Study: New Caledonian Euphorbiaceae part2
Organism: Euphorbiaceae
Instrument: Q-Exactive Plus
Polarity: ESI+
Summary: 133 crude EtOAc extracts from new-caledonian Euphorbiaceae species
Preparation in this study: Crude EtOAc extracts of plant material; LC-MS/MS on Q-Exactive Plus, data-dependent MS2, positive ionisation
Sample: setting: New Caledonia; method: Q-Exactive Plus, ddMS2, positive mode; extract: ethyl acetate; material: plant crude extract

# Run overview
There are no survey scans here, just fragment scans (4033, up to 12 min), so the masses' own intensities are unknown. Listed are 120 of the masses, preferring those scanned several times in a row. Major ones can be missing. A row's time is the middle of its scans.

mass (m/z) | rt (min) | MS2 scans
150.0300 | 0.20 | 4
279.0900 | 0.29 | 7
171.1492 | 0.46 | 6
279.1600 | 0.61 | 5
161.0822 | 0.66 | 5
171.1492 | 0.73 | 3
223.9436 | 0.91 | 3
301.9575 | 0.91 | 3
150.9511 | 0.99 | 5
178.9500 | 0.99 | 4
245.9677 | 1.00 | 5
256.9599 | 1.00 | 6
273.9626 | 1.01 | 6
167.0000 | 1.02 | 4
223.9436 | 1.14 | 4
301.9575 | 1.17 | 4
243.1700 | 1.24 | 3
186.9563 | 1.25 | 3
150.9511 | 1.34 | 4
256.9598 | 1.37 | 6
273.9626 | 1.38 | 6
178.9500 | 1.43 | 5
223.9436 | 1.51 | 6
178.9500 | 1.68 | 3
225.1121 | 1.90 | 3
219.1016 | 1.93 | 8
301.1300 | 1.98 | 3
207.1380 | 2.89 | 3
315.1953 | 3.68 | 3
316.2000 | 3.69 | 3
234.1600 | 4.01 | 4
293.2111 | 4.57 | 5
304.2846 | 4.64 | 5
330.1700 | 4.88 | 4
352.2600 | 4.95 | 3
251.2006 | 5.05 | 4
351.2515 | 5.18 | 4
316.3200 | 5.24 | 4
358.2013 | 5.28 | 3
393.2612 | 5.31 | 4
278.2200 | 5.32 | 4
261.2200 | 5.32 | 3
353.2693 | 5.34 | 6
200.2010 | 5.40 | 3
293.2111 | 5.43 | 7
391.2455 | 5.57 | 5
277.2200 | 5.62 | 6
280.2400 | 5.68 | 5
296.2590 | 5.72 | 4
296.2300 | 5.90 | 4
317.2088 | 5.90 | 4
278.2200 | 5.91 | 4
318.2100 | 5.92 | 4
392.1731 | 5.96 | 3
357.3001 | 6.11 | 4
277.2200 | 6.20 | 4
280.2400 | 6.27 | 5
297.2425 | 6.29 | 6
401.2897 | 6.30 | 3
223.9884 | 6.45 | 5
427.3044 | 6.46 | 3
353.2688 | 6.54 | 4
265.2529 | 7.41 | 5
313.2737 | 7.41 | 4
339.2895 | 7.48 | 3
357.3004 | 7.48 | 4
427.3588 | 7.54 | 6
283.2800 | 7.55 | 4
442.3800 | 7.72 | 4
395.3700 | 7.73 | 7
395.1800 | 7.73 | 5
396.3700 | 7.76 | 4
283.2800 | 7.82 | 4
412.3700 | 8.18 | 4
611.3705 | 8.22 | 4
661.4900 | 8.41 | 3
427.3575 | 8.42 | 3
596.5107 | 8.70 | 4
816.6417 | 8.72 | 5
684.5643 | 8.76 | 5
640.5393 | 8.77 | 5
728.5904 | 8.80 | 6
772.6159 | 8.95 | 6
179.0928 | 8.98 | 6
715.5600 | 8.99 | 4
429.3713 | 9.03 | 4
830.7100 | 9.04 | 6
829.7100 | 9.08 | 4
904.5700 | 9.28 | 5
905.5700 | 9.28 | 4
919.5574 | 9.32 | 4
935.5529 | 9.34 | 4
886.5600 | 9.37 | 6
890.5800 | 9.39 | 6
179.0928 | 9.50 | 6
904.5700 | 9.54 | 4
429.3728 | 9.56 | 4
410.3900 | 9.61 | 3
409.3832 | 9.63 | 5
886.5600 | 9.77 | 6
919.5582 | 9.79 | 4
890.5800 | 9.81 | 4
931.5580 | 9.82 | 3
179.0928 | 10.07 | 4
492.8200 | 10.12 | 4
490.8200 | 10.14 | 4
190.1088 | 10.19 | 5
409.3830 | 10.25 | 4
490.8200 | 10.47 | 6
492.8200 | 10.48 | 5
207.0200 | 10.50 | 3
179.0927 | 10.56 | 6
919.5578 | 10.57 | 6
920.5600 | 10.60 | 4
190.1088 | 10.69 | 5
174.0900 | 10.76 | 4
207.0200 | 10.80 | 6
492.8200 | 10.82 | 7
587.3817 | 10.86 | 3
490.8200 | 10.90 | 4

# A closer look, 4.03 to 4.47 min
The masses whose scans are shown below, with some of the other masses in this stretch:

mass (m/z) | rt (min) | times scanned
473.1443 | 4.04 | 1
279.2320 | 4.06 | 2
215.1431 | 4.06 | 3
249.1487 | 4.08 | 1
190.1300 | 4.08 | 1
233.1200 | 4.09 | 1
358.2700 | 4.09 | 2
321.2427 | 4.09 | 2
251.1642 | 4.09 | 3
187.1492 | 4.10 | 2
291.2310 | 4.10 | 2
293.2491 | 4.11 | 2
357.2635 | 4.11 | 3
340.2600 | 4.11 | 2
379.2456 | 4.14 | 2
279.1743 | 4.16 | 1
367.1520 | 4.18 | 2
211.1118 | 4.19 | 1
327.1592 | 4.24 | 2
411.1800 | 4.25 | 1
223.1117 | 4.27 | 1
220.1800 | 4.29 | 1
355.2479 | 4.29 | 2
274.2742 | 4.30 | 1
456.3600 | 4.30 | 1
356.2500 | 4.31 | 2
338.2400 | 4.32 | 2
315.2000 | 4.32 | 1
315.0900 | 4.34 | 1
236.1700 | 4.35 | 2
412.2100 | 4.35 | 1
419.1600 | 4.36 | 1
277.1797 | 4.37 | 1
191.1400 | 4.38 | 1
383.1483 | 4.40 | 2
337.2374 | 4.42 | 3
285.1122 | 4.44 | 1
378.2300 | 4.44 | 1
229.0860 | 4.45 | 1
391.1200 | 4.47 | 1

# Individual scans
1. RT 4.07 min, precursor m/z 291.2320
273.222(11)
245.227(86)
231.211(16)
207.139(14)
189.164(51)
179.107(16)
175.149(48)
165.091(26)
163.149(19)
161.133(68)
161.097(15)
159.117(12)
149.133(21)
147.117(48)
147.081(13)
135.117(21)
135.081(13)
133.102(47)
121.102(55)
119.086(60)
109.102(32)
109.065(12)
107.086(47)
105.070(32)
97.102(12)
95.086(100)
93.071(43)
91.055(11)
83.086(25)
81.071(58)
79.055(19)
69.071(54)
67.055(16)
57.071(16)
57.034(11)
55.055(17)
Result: Formula C19H30O2, ion [M+H]+. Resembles Androsterone (CC12CCC3C(CCC4CC(O)CCC43C)C1CCC2=O) but not peak for peak; possibly an isomer. Alternative with the same formula: Dihydrotestosterone (CC12CCC3C(CCC4CC(=O)CCC43C)C1CCC2O). (Lipids and lipid-like molecules / Steroids and steroid derivatives).
Annotated peaks: 55.055: C4H7+; 57.071: C4H9+; 67.055: C5H7+; 69.071: C5H9+; 79.055: C6H7+; 81.071: C6H9+; 83.086: C6H11+; 91.055: C7H7+; 93.071: C7H9+ (C12H22O2 lost); 95.086: C7H11+ (C12H20O2 lost); 105.070: C8H9+ (C11H22O2 lost); 107.086: C8H11+ (C11H20O2 lost); 119.086: C9H11+ (C10H20O2 lost); 135.117: C10H15+ (C9H16O2 lost); 147.081: C10H11O+ (C9H20O lost); 147.117: C11H15+ (C8H16O2 lost); 161.097: C11H13O+ (C8H18O lost); 161.133: C12H17+ (C7H14O2 lost); 163.149: C12H19+ (C7H12O2 lost); 189.164: C14H21+ (C5H10O2 lost); 207.139: C13H19O2+ (C6H12 lost); 231.211: C17H27+ (C2H4O2 lost); 273.222: C19H29O+ (H2O lost)

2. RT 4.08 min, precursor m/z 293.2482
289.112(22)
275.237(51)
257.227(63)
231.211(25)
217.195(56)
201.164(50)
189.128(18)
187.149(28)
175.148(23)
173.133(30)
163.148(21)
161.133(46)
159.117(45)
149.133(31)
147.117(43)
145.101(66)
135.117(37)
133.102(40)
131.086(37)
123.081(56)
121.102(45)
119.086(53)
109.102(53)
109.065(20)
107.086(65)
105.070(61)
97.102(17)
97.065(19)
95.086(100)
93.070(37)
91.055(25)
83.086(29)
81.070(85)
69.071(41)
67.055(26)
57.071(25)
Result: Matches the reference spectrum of Androstane-3,17-diol. Formula C19H32O2, ion [M+H]+, structure CC12CCC3C(CCC4CC(O)CCC43C)C1CCC2O. Compound class: Lipids and lipid-like molecules / Steroids and steroid derivatives.
Annotated peaks: 57.071: C4H9+; 67.055: C5H7+; 69.071: C5H9+; 81.070: C6H9+; 83.086: C6H11+; 91.055: C7H7+; 93.070: C7H9+; 95.086: C7H11+ (C12H22O2 lost); 105.070: C8H9+ (C11H24O2 lost); 107.086: C8H11+ (C11H22O2 lost); 109.102: C8H13+ (C11H20O2 lost); 119.086: C9H11+ (C10H22O2 lost); 131.086: C10H11+; 135.117: C10H15+ (C9H18O2 lost); 145.101: C11H13+; 147.117: C11H15+ (C8H18O2 lost); 149.133: C11H17+ (C8H16O2 lost); 159.117: C12H15+; 161.133: C12H17+ (C7H16O2 lost); 175.148: C13H19+ (C6H14O2 lost); 217.195: C16H25+ (C3H8O2 lost); 231.211: C17H27+ (C2H6O2 lost); 257.227: C19H29+ (2 H2O lost); 275.237: C19H31O+ (H2O lost)

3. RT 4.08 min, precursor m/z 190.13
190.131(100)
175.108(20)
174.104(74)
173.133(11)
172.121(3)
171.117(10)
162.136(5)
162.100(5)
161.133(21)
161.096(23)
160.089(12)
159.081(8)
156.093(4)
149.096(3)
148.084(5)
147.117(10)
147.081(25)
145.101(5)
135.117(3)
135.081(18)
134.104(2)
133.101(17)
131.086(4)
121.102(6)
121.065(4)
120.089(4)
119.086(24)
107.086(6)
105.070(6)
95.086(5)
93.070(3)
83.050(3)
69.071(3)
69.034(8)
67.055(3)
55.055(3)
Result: Fragments with one fitting formula: 107.086 C8H11+.

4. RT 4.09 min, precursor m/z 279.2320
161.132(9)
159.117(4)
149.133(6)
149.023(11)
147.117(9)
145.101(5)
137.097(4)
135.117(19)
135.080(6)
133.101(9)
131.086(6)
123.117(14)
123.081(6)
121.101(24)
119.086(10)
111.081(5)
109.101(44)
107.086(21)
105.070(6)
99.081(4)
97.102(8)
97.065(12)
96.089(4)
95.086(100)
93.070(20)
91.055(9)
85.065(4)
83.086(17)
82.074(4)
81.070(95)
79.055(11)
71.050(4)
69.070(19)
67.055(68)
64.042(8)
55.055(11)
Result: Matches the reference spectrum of FA 18:2;O: C18H32O3, ion [M+H-H2O]+. Class: fatty acid.
Annotated peaks: 55.055: C4H7+; 67.055: C5H7+; 69.070: C5H9+; 71.050: C4H7O+; 79.055: C6H7+; 81.070: C6H9+ (C12H22O2 lost); 83.086: C6H11+ (C12H20O2 lost); 85.065: C5H9O+ (C13H22O lost); 91.055: C7H7+ (C11H24O2 lost); 93.070: C7H9+ (C11H22O2 lost); 95.086: C7H11+ (C11H20O2 lost); 97.065: C6H9O+ (C12H22O lost); 97.102: C7H13+ (C11H18O2 lost); 99.081: C6H11O+ (C12H20O lost); 105.070: C8H9+ (C10H22O2 lost); 107.086: C8H11+ (C10H20O2 lost); 109.101: C8H13+ (C10H18O2 lost); 111.081: C7H11O+ (C11H20O lost); 119.086: C9H11+ (C9H20O2 lost); 123.081: C8H11O+ (C10H20O lost); 123.117: C9H15+ (C9H16O2 lost); 131.086: C10H11+; 135.080: C9H11O+ (C9H20O lost); 135.117: C10H15+ (C8H16O2 lost); 145.101: C11H13+; 147.117: C11H15+ (C7H16O2 lost); 149.133: C11H17+ (C7H14O2 lost)

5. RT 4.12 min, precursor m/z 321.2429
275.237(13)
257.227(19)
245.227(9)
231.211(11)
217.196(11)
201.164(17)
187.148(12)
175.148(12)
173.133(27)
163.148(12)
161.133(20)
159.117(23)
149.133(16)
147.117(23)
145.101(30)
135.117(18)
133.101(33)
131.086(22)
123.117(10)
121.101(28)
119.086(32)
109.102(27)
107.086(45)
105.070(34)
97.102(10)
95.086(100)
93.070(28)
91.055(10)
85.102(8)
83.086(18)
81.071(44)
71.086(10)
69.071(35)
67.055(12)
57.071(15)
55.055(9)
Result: C20H32O3, [M+H]+, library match (level 2). SMILES CC1=CCC(C(C)(C)O)CCC(C)=CCCC(C(=O)O)=CCC1 The spectrum does not separate it from Grindelic acid (CC1=CCC2C(C)(C)CCCC2(C)C12CCC(C)(CC(=O)O)O2). Belongs to Lipids and lipid-like molecules > Prenol lipids.
Annotated peaks: 67.055: C5H7+; 69.071: C5H9+; 81.071: C6H9+; 83.086: C6H11+; 91.055: C7H7+; 93.070: C7H9+; 95.086: C7H11+; 97.102: C7H13+; 105.070: C8H9+; 107.086: C8H11+; 109.102: C8H13+; 119.086: C9H11+; 123.117: C9H15+ (C11H18O3 lost); 131.086: C10H11+ (C10H22O3 lost); 135.117: C10H15+ (C10H18O3 lost); 145.101: C11H13+ (C9H20O3 lost); 147.117: C11H15+ (C9H18O3 lost); 149.133: C11H17+ (C9H16O3 lost); 159.117: C12H15+ (C8H18O3 lost); 161.133: C12H17+ (C8H16O3 lost); 163.148: C12H19+ (C8H14O3 lost); 173.133: C13H17+ (C7H16O3 lost); 175.148: C13H19+ (C7H14O3 lost); 187.148: C14H19+ (C6H14O3 lost); 201.164: C15H21+ (C5H12O3 lost); 257.227: C19H29+ (CH2O2 + H2O lost)

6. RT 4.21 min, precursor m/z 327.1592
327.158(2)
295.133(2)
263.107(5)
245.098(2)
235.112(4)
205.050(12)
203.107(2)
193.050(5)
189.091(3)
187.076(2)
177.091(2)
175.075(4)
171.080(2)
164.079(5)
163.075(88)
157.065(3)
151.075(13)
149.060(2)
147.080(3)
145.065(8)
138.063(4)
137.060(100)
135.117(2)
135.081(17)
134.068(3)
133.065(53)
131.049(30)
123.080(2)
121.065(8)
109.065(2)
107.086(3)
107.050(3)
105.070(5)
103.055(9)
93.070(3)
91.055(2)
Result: Level 2: Secoisolariciresinol | C20H26O6 | [M+H-2H2O]+ | COc1cc(CC(CO)C(CO)Cc2ccc(O)c(OC)c2)ccc1O. (Dibenzylbutane lignans).
Annotated peaks: 91.055: C7H7+ benzyl/tropylium; 103.055: C8H7+; 105.070: C8H9+; 107.050: C7H7O+ hydroxybenzyl; 109.065: C7H9O+; 121.065: C8H9O+; 123.080: C8H11O+; 131.049: C9H7O+ (C11H16O3 lost); 133.065: C9H9O+ (C11H14O3 lost); 135.081: C9H11O+ (C11H12O3 lost); 137.060: C8H9O2+ (C12H14O2 lost); 145.065: C10H9O+ (C10H14O3 lost); 147.080: C10H11O+ (C10H12O3 lost); 149.060: C9H9O2+ (C11H14O2 lost); 151.075: C9H11O2+ (C11H12O2 lost); 157.065: C11H9O+ (C9H14O3 lost); 163.075: C10H11O2+ (C10H12O2 lost); 171.080: C12H11O+ (C8H12O3 lost); 175.075: C11H11O2+ (C9H12O2 lost); 177.091: C11H13O2+ (C9H10O2 lost); 187.076: C12H11O2+ (C8H12O2 lost); 189.091: C12H13O2+ (C8H10O2 lost); 203.107: C13H15O2+ (C7H8O2 lost); 235.112: C17H15O+ (C3H8O3 lost); 263.107: C18H15O2+; 295.133: C19H19O3+ (CH4O lost); 327.158: C20H23O4+ precursor

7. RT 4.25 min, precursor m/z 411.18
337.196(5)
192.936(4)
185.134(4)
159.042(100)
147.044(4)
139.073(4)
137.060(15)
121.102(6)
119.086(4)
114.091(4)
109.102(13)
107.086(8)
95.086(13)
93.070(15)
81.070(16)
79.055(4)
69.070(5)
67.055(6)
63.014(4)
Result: Fragments with one fitting formula: 137.060 C8H9O2+, 109.102 C8H13+, 107.086 C8H11+, 95.086 C7H11+, 93.070 C7H9+, 81.070 C6H9+, 69.070 C5H9+, 67.055 C5H7+.

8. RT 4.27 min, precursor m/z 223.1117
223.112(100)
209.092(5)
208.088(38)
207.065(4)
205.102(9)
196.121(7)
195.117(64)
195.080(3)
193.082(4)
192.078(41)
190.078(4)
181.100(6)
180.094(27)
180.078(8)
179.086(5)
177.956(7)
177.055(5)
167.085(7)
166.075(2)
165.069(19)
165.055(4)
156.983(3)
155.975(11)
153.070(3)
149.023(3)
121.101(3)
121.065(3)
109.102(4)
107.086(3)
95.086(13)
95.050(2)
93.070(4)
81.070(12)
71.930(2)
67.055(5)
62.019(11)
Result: Fragments with one fitting formula: 93.070 C7H9+, 81.070 C6H9+, 67.055 C5H7+.

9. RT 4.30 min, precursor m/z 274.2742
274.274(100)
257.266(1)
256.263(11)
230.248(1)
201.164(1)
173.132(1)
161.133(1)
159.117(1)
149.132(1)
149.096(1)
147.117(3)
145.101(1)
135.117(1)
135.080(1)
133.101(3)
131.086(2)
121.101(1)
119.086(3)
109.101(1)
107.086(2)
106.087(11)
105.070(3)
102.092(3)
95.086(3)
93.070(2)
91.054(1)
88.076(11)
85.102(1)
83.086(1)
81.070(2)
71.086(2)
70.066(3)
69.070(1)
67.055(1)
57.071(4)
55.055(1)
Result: C16H35NO2, [M+H]+: Lauryldiethanolamine or an isomer (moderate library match). CCCCCCCCCCCCN(CCO)CCO Chain isomers are possible.
Annotated peaks: 57.071: C4H9+; 70.066: C4H8N+; 71.086: C5H11+; 85.102: C6H13+ (C10H23NO2 lost); 88.076: C4H10NO+ (C12H26O lost); 102.092: C5H12NO+ (C11H24O lost); 106.087: C4H12NO2+ (C12H24 lost); 230.248: C14H32NO+ (C2H4O lost); 256.263: C16H34NO+ (H2O lost); 274.274: C16H36NO2+ precursor

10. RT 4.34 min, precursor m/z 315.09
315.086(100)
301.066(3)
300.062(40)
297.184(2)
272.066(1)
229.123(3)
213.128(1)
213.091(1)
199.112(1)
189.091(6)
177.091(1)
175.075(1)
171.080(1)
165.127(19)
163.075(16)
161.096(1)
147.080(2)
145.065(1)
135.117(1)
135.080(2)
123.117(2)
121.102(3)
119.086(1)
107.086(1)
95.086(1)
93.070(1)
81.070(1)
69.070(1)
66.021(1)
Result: Fragments with one fitting formula: 165.127 C11H17O+, 123.117 C9H15+.

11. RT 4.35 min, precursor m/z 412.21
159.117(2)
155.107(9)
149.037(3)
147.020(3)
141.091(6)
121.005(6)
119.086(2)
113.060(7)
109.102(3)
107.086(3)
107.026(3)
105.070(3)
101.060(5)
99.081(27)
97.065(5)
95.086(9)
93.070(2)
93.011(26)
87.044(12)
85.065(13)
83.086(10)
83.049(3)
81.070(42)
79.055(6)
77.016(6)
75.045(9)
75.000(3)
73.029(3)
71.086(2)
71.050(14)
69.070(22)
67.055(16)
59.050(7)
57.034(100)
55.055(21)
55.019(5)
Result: Fragments with one fitting formula: 155.107 C9H15O2+, 141.091 C8H13O2+, 113.060 C6H9O2+, 101.060 C5H9O2+, 99.081 C6H11O+, 97.065 C6H9O+, 95.086 C7H11+, 87.044 C4H7O2+, 85.065 C5H9O+, 83.086 C6H11+, 81.070 C6H9+, 79.055 C6H7+, 75.045 C3H7O2+, 71.050 C4H7O+, 69.070 C5H9+, 67.055 C5H7+.

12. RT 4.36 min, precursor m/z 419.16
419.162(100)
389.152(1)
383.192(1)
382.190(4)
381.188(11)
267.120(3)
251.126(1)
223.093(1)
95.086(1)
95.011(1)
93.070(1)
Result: Fragments with one fitting formula: 95.086 C7H11+, 93.070 C7H9+.

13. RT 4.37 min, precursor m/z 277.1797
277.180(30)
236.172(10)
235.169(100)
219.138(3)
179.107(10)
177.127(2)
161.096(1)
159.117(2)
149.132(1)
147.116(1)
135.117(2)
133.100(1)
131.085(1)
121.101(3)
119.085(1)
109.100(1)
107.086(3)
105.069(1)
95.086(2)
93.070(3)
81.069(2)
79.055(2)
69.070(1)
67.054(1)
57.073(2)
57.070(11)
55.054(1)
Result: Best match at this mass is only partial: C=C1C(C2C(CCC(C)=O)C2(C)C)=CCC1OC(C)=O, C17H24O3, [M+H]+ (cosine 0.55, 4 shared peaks). Fragments with one fitting formula: 57.070 C4H9+.

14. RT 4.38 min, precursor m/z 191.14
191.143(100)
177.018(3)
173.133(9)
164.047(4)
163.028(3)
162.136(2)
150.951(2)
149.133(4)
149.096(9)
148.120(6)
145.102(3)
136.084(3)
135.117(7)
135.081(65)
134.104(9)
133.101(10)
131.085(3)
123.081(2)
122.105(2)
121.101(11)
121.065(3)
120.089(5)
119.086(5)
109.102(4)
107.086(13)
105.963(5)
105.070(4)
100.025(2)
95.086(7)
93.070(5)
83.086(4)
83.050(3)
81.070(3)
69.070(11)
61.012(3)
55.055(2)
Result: Fragments with one fitting formula: 135.117 C10H15+, 109.102 C8H13+, 95.086 C7H11+, 83.086 C6H11+, 69.070 C5H9+.

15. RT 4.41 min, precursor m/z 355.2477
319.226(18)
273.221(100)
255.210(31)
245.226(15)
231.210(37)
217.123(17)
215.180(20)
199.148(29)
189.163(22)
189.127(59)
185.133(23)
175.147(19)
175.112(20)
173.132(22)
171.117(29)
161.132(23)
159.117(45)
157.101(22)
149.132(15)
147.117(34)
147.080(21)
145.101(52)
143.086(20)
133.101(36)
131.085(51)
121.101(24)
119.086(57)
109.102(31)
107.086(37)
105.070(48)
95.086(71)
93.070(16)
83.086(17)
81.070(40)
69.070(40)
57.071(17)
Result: Fragments with one fitting formula: 161.132 C12H17+, 149.132 C11H17+, 147.117 C11H15+, 147.080 C10H11O+, 145.101 C11H13+, 143.086 C11H11+, 131.085 C10H11+, 119.086 C9H11+, 109.102 C8H13+, 107.086 C8H11+, 105.070 C8H9+, 95.086 C7H11+, 93.070 C7H9+, 83.086 C6H11+, 81.070 C6H9+, 69.070 C5H9+.

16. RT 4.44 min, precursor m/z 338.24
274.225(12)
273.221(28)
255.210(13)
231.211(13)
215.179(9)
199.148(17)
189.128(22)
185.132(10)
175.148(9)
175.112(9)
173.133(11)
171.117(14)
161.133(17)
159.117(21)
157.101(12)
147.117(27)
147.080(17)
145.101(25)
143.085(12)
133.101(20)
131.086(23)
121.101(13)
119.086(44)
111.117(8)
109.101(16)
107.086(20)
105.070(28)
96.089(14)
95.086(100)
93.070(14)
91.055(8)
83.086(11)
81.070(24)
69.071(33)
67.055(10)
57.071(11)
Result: C20H33O4+; most likely C20H32O4 as [M+H]+. No structure assigned. The selected precursor is its M+1 isotope peak.

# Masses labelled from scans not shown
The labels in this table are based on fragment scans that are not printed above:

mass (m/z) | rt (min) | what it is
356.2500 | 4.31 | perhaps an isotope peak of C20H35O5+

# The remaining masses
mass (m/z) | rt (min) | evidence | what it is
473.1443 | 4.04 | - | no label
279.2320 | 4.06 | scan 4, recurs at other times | putatively FA 18:2;O, C18H32O3 [M+H-H2O]+ (perhaps background, or a peak's tail)
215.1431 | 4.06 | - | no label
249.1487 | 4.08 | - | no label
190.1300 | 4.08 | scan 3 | no label
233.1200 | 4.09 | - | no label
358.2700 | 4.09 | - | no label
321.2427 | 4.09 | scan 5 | putatively CC1=CCC(C(C)(C)O)CCC(C)=CCCC(C(=O)O)=CCC1 or an isomer, C20H32O3 [M+H]+
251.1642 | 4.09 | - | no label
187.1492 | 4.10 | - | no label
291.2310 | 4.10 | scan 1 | tentatively Androsterone or an isomer, C19H30O2 [M+H]+
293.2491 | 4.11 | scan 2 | putatively Androstane-3,17-diol, C19H32O2 [M+H]+
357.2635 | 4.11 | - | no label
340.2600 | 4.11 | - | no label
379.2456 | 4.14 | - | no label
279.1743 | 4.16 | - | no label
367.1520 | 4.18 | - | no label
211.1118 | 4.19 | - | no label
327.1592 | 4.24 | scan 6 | putatively Secoisolariciresinol, C20H26O6 [M+H-2H2O]+
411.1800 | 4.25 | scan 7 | no label
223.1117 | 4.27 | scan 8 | no label
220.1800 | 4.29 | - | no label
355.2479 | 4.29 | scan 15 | no label
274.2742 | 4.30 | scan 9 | tentatively Lauryldiethanolamine or an isomer, C16H35NO2 [M+H]+, usually a lab contaminant
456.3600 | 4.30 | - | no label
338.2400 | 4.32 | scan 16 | perhaps an isotope peak of C20H33O4+
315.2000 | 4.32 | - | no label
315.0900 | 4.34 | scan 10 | no label
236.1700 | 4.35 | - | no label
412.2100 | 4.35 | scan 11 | no label
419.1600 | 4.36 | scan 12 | no label
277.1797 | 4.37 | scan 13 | no label
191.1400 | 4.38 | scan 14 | no label
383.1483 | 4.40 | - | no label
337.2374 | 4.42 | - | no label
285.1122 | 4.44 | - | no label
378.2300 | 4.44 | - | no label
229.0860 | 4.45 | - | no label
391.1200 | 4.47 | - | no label